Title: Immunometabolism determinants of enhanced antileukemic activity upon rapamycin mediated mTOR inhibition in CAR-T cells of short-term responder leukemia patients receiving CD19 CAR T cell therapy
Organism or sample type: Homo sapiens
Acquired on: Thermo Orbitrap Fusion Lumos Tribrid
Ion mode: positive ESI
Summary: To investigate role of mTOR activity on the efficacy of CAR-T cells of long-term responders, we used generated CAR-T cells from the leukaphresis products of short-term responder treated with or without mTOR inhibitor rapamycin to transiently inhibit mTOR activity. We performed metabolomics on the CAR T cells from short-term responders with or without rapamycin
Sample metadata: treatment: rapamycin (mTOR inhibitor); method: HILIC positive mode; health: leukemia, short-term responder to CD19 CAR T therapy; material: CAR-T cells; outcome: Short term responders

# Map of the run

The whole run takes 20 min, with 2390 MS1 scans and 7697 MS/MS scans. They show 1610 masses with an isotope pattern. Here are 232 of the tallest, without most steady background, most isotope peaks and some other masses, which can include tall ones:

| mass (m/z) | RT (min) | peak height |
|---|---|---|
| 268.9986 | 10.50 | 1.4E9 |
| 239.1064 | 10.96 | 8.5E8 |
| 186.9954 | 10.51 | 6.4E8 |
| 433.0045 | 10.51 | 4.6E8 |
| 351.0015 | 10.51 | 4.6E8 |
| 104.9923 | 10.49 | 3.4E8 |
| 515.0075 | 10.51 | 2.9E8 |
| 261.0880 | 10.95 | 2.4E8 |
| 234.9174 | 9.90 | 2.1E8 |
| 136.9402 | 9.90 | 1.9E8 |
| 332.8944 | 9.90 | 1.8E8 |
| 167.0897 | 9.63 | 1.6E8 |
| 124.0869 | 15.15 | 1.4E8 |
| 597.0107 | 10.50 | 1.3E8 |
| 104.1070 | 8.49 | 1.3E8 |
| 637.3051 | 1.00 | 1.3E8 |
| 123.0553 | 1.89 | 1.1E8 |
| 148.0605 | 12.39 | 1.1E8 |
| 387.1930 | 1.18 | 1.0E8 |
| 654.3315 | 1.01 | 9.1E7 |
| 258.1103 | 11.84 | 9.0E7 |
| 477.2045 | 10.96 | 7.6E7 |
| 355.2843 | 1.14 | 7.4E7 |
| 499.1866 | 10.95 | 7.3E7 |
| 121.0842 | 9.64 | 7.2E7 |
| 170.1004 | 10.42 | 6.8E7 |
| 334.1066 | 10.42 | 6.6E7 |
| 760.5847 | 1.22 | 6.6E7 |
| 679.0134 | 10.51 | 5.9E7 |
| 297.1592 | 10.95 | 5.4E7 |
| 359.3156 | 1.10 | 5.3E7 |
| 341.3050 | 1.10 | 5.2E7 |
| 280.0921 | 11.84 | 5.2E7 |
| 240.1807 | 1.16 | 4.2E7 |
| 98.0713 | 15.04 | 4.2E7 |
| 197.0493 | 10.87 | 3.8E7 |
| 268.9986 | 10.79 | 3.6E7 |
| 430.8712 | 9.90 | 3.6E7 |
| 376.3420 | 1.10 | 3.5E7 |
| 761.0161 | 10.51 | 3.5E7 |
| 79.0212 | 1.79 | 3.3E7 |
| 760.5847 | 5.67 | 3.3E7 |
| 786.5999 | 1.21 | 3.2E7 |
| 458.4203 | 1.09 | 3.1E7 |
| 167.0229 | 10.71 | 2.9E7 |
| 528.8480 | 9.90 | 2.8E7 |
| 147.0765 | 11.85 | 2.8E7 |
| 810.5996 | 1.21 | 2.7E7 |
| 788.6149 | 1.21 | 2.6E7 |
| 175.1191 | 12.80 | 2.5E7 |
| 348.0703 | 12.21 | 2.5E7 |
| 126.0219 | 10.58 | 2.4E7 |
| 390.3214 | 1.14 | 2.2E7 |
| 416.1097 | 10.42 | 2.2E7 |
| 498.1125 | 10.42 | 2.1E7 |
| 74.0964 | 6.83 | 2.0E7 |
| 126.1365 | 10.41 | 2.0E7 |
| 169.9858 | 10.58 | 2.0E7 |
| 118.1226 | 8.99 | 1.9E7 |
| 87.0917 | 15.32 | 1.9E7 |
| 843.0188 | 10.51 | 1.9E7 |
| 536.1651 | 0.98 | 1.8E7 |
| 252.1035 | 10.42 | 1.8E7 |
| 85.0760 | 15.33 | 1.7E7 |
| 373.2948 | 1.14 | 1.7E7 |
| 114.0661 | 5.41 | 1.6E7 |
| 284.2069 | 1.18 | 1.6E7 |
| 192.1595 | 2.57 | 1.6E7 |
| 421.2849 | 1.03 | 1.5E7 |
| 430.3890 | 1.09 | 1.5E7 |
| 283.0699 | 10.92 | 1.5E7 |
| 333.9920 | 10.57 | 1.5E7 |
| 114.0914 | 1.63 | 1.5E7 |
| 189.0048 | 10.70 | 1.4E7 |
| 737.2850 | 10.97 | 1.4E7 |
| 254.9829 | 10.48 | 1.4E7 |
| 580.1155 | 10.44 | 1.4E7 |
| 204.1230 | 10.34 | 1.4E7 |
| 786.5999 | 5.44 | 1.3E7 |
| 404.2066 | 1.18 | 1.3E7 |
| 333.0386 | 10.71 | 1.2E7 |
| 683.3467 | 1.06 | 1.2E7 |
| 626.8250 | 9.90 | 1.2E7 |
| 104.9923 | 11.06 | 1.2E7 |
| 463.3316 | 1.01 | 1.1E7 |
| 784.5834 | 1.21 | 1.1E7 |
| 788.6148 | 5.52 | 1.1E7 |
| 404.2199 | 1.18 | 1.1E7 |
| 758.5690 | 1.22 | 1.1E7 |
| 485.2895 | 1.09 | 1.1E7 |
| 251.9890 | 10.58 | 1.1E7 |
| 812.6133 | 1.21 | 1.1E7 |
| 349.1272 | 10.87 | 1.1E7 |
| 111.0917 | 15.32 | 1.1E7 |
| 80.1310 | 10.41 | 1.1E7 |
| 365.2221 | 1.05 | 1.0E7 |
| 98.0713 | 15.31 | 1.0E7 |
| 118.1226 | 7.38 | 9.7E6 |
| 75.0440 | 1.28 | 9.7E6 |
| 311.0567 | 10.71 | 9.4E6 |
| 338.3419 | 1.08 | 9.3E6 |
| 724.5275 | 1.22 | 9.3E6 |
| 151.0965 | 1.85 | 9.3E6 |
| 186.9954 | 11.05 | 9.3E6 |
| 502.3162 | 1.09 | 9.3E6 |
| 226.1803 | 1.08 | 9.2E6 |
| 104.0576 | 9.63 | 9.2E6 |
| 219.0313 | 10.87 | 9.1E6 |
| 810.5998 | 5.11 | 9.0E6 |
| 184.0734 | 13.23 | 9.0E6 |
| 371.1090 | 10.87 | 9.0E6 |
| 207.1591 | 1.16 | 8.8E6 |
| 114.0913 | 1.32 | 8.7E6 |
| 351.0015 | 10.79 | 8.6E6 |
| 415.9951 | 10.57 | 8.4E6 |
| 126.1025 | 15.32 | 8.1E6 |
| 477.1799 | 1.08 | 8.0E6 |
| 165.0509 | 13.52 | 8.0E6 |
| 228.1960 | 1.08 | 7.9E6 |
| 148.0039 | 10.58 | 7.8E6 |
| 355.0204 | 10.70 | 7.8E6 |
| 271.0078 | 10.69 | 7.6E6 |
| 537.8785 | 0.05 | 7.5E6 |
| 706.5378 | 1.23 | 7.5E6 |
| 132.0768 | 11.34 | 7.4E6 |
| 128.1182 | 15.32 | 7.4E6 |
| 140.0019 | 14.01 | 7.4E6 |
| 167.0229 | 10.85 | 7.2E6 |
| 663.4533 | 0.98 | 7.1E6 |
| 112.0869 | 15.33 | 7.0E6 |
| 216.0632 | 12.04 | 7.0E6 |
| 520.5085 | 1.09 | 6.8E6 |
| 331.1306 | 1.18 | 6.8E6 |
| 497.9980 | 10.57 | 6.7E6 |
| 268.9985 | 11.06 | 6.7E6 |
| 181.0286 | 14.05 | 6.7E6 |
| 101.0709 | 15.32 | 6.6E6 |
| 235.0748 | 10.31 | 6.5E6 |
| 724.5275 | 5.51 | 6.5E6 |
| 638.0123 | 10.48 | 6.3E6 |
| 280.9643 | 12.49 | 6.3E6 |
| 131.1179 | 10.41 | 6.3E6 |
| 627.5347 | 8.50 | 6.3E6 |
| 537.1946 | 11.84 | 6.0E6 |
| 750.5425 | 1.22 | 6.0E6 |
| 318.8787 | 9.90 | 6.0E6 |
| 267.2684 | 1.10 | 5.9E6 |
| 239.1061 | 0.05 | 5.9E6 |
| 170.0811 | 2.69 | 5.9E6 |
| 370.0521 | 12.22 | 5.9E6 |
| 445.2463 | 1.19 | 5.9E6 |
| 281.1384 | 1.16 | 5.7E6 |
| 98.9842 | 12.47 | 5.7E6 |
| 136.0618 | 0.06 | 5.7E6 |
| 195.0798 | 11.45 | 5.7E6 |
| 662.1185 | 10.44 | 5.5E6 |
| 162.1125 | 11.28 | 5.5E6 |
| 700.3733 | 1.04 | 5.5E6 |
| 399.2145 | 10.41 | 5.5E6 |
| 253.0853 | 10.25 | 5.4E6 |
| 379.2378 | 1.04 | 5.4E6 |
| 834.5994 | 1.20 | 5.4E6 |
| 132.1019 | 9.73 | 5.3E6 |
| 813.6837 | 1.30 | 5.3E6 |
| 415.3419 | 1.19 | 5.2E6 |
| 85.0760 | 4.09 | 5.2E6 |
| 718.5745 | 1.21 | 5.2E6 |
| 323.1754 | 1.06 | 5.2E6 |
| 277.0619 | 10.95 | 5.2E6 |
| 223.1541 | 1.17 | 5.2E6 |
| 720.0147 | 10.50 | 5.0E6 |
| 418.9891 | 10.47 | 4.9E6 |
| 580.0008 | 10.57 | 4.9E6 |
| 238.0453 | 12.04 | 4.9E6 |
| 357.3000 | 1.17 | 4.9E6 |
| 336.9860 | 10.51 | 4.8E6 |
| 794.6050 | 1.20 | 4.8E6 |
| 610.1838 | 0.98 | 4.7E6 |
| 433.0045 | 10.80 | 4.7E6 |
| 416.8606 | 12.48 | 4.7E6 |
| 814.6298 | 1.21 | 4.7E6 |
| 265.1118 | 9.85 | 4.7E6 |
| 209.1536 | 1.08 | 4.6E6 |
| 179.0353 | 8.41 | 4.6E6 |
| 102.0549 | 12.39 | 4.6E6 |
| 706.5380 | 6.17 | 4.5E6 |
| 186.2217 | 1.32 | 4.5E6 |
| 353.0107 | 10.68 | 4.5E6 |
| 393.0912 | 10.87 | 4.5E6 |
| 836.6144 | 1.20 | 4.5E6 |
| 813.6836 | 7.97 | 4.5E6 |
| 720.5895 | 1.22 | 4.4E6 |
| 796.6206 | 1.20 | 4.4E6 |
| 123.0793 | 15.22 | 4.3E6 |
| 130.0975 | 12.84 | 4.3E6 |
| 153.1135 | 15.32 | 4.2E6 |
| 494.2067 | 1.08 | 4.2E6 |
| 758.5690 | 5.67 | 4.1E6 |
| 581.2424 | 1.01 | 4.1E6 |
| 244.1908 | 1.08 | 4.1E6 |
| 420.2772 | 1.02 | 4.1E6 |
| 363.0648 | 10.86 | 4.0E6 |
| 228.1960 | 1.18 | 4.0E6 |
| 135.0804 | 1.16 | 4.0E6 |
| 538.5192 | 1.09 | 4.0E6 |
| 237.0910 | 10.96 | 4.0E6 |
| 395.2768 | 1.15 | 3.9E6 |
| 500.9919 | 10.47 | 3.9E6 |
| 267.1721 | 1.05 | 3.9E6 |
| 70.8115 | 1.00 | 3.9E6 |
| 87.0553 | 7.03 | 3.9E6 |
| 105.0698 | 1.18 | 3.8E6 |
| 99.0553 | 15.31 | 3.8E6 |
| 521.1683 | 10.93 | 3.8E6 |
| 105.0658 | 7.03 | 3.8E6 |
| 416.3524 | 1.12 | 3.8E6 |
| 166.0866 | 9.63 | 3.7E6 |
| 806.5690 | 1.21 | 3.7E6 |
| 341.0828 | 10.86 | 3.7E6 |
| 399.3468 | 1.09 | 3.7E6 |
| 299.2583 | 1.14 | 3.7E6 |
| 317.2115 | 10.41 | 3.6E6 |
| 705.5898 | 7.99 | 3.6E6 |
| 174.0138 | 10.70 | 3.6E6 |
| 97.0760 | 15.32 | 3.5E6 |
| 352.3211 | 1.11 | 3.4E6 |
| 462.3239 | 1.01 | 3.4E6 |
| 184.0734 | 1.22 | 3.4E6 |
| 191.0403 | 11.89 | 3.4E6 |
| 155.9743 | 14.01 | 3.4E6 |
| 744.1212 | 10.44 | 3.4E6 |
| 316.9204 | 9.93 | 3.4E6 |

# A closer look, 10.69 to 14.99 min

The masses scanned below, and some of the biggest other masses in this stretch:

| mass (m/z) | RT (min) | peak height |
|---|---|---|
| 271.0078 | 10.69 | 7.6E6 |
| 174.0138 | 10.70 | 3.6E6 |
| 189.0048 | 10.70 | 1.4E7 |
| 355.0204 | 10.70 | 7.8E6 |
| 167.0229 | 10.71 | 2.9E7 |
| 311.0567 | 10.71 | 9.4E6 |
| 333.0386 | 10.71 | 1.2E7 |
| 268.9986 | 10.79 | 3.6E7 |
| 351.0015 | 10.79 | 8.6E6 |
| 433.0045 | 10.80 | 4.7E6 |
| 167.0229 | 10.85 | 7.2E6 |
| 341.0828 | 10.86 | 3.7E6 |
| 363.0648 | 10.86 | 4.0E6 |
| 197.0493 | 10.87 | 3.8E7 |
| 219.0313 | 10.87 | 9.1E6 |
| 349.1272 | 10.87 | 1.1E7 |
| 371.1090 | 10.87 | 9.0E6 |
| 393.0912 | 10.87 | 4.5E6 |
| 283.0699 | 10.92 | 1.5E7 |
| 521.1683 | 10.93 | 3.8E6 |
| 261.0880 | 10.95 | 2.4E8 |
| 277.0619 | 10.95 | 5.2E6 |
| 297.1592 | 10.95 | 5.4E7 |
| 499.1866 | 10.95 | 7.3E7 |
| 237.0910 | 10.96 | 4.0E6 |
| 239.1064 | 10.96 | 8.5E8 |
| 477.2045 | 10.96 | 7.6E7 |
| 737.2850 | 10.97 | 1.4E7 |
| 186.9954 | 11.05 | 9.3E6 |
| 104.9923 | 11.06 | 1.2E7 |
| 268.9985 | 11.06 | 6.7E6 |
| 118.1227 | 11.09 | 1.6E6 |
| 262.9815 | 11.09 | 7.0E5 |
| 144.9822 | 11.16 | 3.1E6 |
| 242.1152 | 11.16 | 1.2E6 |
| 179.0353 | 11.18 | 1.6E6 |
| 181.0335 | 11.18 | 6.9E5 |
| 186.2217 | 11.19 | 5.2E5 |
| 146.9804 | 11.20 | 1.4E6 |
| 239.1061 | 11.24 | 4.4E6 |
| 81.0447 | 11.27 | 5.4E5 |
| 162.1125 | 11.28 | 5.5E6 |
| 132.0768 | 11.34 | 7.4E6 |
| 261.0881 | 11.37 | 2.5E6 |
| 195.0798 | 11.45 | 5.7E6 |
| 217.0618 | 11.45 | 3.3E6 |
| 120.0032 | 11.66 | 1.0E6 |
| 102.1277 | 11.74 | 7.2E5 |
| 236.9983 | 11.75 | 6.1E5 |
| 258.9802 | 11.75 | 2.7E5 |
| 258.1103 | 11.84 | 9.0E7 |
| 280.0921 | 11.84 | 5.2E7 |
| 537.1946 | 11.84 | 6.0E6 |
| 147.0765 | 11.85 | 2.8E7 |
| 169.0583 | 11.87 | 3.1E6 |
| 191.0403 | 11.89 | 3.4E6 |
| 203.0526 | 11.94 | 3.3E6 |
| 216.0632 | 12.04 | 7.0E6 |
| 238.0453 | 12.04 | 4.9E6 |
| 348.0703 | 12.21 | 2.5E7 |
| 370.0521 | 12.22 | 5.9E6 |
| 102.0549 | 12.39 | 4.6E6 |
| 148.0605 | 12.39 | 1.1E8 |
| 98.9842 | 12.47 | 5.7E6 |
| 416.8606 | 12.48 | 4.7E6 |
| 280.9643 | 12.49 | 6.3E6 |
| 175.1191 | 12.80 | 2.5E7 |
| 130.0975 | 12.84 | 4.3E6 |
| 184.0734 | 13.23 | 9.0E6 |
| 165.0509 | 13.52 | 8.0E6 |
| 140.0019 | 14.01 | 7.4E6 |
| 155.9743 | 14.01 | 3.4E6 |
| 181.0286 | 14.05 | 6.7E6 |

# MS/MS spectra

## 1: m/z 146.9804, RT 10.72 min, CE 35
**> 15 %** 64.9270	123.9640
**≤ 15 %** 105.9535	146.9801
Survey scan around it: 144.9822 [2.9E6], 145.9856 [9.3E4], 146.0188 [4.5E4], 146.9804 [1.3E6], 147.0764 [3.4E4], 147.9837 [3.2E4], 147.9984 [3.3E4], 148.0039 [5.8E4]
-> Reads as inorganic or metal-containing ion.

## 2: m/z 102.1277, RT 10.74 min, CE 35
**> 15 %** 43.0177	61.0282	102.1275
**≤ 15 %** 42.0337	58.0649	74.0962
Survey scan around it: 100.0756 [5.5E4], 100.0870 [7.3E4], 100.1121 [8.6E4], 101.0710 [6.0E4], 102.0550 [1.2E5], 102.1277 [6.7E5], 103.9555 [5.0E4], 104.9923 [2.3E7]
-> Best ion formula, uncertain: C6H16N+. The call may need more than this one scan. Some main peaks are unassigned, so the spectrum may be mixed.

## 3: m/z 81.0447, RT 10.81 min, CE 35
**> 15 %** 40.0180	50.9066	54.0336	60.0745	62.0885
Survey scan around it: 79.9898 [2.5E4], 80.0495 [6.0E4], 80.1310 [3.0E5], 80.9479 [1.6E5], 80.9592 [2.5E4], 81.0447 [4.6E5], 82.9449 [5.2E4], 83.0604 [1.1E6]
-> Ion formula C4H5N2+; adduct and structure open.
Annotated peaks: 54.0336 C3H4N+ (HCN lost); 40.0180 C2H2N+ (C2H3N lost)

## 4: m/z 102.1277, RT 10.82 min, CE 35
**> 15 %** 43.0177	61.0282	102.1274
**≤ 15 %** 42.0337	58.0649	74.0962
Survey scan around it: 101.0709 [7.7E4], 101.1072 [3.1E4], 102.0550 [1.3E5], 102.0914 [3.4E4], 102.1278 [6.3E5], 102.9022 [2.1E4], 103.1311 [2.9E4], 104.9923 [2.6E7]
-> Ion formula C6H16N+; adduct and structure open. Some main peaks are unassigned, so the spectrum may be mixed.

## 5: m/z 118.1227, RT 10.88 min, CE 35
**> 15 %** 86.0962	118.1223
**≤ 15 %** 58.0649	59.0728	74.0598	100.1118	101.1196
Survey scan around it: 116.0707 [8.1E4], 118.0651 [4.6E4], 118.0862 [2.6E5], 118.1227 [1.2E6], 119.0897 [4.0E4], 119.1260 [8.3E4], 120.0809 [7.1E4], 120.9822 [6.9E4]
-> Ion formula C6H16NO+; adduct and structure open.
Annotated peaks: 118.1223 C6H16NO+ (precursor); 86.0962 C5H12N+ (CH4O lost); 58.0649 C3H8N+ (C3H8O lost)

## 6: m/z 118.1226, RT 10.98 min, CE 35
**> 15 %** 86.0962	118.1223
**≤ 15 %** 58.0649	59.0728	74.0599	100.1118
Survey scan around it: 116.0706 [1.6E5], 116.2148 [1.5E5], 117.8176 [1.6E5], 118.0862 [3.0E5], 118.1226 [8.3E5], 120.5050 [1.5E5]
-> Ion formula C6H16NO+; adduct and structure open.
Annotated peaks: 118.1223 C6H16NO+ (precursor); 100.1118 C6H14N+ (H2O lost); 86.0962 C5H12N+ (CH4O lost); 58.0649 C3H8N+ (C3H8O lost)

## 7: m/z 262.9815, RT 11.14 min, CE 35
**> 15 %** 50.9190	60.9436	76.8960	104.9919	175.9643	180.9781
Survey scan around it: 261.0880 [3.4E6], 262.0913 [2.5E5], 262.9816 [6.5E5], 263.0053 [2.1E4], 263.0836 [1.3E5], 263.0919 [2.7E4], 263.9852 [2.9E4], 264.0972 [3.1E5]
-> Reads as inorganic or metal-containing ion.

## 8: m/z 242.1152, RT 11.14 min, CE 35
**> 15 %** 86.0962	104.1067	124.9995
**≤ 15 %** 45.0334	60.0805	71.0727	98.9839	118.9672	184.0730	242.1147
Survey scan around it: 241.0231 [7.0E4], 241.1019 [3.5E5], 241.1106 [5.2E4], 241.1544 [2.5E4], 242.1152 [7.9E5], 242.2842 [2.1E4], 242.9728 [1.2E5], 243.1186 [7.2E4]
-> C8H21NO5P+; most likely C8H20NO5P as [M+H]+. No structure assigned.
Ranked candidates: C[N+](C)(C)CCOP(=O)(O)OCCCO as [M+H]+ 0.17; CC(O)COP(=O)([O-])OCC[N+](C)(C)C as [M+H]+ (in silico) 0.10; CC(CO)OP(=O)([O-])OCC[N+](C)(C)C as [M+H]+ (in silico) 0.05; not listed 0.68
Annotated peaks: 242.1147 C8H21NO5P+ (precursor); 184.0730 C5H15NO4P+ (C3H6O lost); 124.9995 C2H6O4P+; 104.1067 C5H14NO+; 98.9839 H4O4P+; 86.0962 C5H12N+; 60.0805 C3H10N+

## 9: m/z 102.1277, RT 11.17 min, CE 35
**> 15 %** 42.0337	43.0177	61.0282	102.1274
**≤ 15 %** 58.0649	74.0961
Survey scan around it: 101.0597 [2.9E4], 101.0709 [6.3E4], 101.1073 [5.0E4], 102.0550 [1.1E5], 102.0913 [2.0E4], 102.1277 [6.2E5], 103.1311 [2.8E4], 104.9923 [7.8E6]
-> Ion formula C6H16N+; adduct and structure open. Some main peaks are unassigned, so the spectrum may be mixed.

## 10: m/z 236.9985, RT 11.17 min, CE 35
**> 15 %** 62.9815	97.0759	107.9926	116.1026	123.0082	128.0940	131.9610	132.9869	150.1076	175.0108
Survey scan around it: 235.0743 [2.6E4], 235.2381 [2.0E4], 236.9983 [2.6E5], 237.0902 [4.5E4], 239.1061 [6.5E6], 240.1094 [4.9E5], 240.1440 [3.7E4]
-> Reads as inorganic or metal-containing ion. A better scan would help confirm this.

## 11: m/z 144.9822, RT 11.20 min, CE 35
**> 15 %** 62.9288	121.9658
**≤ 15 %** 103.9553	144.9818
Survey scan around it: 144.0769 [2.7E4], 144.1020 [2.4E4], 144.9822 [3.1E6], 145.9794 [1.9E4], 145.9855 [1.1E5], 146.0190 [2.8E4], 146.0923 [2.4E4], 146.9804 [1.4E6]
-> Reads as inorganic or metal-containing ion.

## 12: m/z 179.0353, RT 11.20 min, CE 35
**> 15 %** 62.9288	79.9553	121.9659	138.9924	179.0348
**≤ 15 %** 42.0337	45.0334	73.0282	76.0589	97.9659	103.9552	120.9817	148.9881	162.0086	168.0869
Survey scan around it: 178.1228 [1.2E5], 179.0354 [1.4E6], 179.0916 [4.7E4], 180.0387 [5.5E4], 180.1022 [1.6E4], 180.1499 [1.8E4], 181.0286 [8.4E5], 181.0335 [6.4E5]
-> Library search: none. No formula scored well. Fragments with one fitting formula: 73.0282 C3H5O2+.

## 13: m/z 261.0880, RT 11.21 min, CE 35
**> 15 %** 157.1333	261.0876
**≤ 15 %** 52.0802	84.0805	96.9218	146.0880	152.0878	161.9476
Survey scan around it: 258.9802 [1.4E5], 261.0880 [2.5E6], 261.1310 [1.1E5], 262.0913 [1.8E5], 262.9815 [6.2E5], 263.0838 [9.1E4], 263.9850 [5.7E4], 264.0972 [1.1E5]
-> [M+Na]+ of C8H18N2O4S; best candidate, uncertain: 4-(2-Hydroxyethyl)-1-piperazineethanesulfonic acid, O=S(=O)(O)CCN1CCN(CCO)CC1.

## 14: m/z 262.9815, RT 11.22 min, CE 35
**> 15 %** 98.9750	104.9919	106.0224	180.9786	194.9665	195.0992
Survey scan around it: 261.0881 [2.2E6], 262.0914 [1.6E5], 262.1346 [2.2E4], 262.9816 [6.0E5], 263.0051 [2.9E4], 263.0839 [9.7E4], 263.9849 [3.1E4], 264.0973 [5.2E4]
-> Reads as inorganic or metal-containing ion. A better scan would help confirm this.

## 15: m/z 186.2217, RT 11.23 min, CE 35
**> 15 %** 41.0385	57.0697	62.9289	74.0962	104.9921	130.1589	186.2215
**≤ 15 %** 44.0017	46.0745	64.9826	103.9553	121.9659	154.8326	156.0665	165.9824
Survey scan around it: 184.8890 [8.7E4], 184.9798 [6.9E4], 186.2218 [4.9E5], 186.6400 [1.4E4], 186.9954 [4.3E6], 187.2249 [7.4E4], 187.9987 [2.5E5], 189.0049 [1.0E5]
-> Ion formula C12H28N+; adduct and structure open.
Annotated peaks: 186.2215 C12H28N+ (precursor); 130.1589 C8H20N+ (C4H8 lost); 74.0962 C4H12N+; 57.0697 C4H9+; 41.0385 C3H5+

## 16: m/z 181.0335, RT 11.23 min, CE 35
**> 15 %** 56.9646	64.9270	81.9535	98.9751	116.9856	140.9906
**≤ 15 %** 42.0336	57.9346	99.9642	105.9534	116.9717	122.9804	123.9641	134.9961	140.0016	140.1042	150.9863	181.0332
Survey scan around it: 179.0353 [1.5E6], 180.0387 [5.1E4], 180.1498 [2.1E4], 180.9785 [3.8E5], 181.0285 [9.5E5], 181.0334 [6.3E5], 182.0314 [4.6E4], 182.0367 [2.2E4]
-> Reads as inorganic or metal-containing ion. The spectrum may be mixed.

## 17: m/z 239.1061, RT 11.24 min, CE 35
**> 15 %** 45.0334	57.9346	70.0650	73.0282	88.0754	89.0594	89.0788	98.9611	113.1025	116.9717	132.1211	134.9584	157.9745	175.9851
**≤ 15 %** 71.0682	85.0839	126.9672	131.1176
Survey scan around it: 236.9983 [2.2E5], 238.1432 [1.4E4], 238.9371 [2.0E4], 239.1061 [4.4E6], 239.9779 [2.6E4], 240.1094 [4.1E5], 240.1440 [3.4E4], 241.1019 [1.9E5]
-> Best ion formula, uncertain: C8H19N2O4S+. Some main peaks are unassigned, so the spectrum may be mixed.

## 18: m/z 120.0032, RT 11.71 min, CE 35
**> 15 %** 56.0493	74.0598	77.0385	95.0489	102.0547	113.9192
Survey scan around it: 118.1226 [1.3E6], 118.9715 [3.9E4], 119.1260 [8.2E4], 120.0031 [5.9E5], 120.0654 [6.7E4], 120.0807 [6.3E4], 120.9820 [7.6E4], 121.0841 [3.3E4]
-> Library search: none. No formula scored well.

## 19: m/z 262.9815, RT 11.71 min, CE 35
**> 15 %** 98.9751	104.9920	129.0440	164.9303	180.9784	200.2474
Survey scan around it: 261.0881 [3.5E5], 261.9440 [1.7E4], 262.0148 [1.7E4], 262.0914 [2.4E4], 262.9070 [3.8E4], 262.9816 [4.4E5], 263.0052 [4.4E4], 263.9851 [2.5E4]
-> Reads as inorganic or metal-containing ion.

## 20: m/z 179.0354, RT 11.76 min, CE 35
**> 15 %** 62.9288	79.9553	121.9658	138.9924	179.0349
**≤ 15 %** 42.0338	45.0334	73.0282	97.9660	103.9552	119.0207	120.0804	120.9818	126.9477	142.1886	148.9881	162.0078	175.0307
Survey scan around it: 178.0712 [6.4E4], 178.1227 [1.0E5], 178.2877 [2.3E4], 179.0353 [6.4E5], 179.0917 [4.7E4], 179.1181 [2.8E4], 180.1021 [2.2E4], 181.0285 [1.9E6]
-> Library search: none. No formula scored well. Fragments with one fitting formula: 73.0282 C3H5O2+, 45.0334 C2H5O+.

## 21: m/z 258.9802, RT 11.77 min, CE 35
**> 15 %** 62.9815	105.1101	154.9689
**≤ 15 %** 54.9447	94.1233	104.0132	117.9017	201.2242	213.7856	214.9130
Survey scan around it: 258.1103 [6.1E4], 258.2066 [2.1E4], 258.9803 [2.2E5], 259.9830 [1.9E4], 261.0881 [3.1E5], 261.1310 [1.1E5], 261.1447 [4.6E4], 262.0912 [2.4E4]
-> Reads as inorganic or metal-containing ion.

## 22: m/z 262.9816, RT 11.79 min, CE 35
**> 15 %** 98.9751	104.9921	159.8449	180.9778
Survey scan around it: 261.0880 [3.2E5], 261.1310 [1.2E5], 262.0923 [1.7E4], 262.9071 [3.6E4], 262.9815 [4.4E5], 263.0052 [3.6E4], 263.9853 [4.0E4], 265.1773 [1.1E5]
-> Reads as inorganic or metal-containing ion.

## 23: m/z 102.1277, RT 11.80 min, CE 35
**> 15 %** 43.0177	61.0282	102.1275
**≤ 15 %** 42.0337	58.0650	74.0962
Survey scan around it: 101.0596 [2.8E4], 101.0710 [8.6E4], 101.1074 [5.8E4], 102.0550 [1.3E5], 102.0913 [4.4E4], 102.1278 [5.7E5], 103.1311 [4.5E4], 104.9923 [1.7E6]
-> Ion formula C6H16N+; adduct and structure open. Some main peaks are unassigned, so the spectrum may be mixed.

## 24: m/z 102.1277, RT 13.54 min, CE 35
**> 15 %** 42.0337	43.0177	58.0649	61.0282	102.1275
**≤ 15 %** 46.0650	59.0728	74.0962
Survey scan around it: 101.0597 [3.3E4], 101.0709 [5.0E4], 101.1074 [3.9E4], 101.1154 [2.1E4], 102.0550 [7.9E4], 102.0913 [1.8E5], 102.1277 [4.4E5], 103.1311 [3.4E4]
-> Ion formula C6H16N+; adduct and structure open. Some main peaks are unassigned, so the spectrum may be mixed.

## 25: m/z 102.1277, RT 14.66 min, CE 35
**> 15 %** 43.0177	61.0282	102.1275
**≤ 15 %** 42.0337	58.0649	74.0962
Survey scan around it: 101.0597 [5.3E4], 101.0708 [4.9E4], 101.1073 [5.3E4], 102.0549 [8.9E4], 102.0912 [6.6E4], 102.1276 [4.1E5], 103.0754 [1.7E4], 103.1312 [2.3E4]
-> Ion formula C6H16N+; adduct and structure open. Some main peaks are unassigned, so the spectrum may be mixed.

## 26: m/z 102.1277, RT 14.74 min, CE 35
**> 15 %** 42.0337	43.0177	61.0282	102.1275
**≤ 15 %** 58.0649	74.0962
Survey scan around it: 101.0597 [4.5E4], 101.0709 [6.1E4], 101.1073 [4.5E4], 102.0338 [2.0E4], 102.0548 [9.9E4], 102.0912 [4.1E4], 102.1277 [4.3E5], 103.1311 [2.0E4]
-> Ion formula C6H16N+; adduct and structure open. Some main peaks are unassigned, so the spectrum may be mixed.

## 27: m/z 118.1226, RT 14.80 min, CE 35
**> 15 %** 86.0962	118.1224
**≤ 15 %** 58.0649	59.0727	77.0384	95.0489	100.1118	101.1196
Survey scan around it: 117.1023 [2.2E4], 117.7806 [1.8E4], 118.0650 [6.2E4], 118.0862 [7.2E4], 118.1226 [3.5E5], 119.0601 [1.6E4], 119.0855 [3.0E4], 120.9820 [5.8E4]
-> Ion formula C6H16NO+; adduct and structure open.
Ranked candidates for C6H15NO [M+H]+: N,N-diethylethanamine oxide, CC[N+]([O-])(CC)CC 0.11; not listed 0.89
Annotated peaks: 118.1224 C6H16NO+ (precursor); 100.1118 C6H14N+ (H2O lost); 86.0962 C5H12N+ (CH4O lost); 58.0649 C3H8N+ (C3H8O lost)

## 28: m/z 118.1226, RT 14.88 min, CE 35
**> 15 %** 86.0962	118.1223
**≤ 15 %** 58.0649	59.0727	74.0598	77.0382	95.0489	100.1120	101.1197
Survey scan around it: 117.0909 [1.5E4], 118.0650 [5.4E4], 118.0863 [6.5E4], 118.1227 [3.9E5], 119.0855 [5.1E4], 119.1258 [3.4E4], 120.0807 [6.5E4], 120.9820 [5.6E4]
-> Ion formula C6H16NO+; adduct and structure open.
Annotated peaks: 118.1223 C6H16NO+ (precursor); 86.0962 C5H12N+ (CH4O lost); 58.0649 C3H8N+ (C3H8O lost)

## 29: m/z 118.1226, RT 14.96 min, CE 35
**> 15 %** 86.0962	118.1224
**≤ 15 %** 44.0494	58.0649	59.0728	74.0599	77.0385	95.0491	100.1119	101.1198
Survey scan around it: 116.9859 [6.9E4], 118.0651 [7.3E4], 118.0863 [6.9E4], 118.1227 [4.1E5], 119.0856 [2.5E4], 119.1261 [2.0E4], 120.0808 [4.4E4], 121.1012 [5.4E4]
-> Ion formula C6H16NO+; adduct and structure open.
Annotated peaks: 118.1224 C6H16NO+ (precursor); 100.1119 C6H14N+ (H2O lost); 86.0962 C5H12N+ (CH4O lost); 58.0649 C3H8N+ (C3H8O lost)

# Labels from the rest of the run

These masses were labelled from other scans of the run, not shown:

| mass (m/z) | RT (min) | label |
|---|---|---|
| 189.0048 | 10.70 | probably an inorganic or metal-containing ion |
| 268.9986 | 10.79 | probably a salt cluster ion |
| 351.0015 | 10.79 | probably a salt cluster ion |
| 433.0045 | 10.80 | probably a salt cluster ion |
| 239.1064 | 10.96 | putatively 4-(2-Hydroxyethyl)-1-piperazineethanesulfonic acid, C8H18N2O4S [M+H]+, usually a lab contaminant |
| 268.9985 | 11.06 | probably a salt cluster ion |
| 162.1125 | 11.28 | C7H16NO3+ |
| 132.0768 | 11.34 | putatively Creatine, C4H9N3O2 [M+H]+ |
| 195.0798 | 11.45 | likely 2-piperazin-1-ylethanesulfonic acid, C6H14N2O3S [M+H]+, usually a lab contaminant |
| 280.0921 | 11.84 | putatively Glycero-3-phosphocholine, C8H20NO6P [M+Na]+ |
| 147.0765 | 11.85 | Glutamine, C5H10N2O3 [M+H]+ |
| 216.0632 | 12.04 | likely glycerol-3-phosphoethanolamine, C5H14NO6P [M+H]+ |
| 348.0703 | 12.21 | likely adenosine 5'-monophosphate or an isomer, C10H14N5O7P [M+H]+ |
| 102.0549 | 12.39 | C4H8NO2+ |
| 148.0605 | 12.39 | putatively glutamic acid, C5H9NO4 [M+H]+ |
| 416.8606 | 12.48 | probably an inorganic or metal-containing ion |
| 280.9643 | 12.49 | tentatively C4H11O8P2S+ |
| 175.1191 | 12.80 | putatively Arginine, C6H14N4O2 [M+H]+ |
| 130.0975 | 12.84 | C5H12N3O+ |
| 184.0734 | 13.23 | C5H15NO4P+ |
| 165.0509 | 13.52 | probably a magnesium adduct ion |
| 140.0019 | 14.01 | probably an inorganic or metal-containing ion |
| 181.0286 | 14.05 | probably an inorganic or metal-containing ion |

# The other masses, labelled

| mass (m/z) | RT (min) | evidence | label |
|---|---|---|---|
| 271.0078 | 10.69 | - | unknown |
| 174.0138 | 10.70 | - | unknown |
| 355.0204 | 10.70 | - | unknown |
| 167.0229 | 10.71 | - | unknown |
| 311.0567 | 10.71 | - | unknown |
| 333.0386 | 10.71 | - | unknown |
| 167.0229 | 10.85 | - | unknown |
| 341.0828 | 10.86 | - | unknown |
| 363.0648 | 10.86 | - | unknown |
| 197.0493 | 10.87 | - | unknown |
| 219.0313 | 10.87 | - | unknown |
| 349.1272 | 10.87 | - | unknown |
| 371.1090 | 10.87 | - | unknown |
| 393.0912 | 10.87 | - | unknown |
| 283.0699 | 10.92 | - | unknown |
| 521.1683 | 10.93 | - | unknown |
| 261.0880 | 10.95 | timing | probably [M+Na]+ of the molecule that gives 239.1064 (C8H18N2O4S), usually a lab contaminant |
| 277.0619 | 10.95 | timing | probably [M+K]+ of the molecule that gives 239.1064 (C8H18N2O4S), usually a lab contaminant |
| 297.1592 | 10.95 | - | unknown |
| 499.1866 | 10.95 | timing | probably [2M+Na]+ of the molecule that gives 239.1064 (C8H18N2O4S), usually a lab contaminant |
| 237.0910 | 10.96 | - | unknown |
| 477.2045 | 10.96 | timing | probably [2M+H]+ of the molecule that gives 239.1064 (C8H18N2O4S), usually a lab contaminant |
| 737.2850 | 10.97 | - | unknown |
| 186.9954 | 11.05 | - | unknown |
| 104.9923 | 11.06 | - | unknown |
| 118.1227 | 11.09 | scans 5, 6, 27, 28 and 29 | C6H16NO+ |
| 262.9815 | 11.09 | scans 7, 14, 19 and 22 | probably an inorganic or metal-containing ion |
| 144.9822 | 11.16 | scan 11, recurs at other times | probably an inorganic or metal-containing ion (perhaps background, or a peak's tail) |
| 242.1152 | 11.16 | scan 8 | probably C8H20NO5P [M+H]+ |
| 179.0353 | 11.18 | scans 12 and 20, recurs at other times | unknown (perhaps background, or a peak's tail) |
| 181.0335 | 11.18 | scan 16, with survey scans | probably an isotope peak of 179.0353 |
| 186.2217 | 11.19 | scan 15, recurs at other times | C12H28N+ (perhaps background, or a peak's tail) |
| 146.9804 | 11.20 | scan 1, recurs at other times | probably an inorganic or metal-containing ion (perhaps background, or a peak's tail) |
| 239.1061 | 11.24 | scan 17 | tentatively C8H19N2O4S+ (the spectrum may be mixed) |
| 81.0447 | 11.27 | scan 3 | C4H5N2+ |
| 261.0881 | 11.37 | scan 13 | tentatively 4-(2-Hydroxyethyl)-1-piperazineethanesulfonic acid, C8H18N2O4S [M+Na]+, usually a lab contaminant |
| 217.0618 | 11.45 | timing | probably [M+Na]+ of the molecule that gives 195.0798 (likely 2-piperazin-1-ylethanesulfonic acid), usually a lab contaminant |
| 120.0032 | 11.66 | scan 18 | unknown |
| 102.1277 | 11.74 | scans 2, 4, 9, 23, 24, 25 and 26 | tentatively C6H16N+ (the spectrum may be mixed) |
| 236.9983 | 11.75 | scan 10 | probably an inorganic or metal-containing ion |
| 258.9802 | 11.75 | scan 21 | probably an inorganic or metal-containing ion |
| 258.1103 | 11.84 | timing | probably [M+H]+ of the molecule that gives 280.0921 (putatively Glycero-3-phosphocholine) |
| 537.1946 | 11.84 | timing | probably [2M+Na]+ of the molecule that gives 280.0921 (putatively Glycero-3-phosphocholine) |
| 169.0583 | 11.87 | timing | probably [M+Na]+ of the molecule that gives 147.0765 (Glutamine) |
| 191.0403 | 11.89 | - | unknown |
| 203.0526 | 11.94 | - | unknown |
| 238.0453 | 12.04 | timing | probably [M+Na]+ of the molecule that gives 216.0632 (likely glycerol-3-phosphoethanolamine) |
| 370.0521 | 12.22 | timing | probably [M+Na]+ of the molecule that gives 348.0703 (likely adenosine 5'-monophosphate or an isomer) |
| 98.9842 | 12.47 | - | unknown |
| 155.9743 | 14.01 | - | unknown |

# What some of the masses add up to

- At 10.96 min, 5 masses probably come from one molecule, putatively 4-(2-Hydroxyethyl)-1-piperazineethanesulfonic acid (C8H18N2O4S), usually a lab contaminant: 239.1064 [M+H]+, 261.0880 [M+Na]+, 277.0619 [M+K]+, 477.2045 [2M+H]+ and 499.1866 [2M+Na]+.
- At 11.45 min, 2 masses probably come from one molecule, likely 2-piperazin-1-ylethanesulfonic acid (C6H14N2O3S), usually a lab contaminant: 195.0798 [M+H]+ and 217.0618 [M+Na]+.
- At 11.84 min, 3 masses probably come from one molecule, putatively Glycero-3-phosphocholine (C8H20NO6P): 280.0921 [M+Na]+, 258.1103 [M+H]+ and 537.1946 [2M+Na]+.
- At 11.85 min, 2 masses probably come from one molecule, Glutamine (C5H10N2O3): 147.0765 [M+H]+ and 169.0583 [M+Na]+.
- At 12.04 min, 2 masses probably come from one molecule, likely glycerol-3-phosphoethanolamine (C5H14NO6P): 216.0632 [M+H]+ and 238.0453 [M+Na]+.
- At 12.21 min, 2 masses probably come from one molecule, likely adenosine 5'-monophosphate or an isomer (C10H14N5O7P): 348.0703 [M+H]+ and 370.0521 [M+Na]+.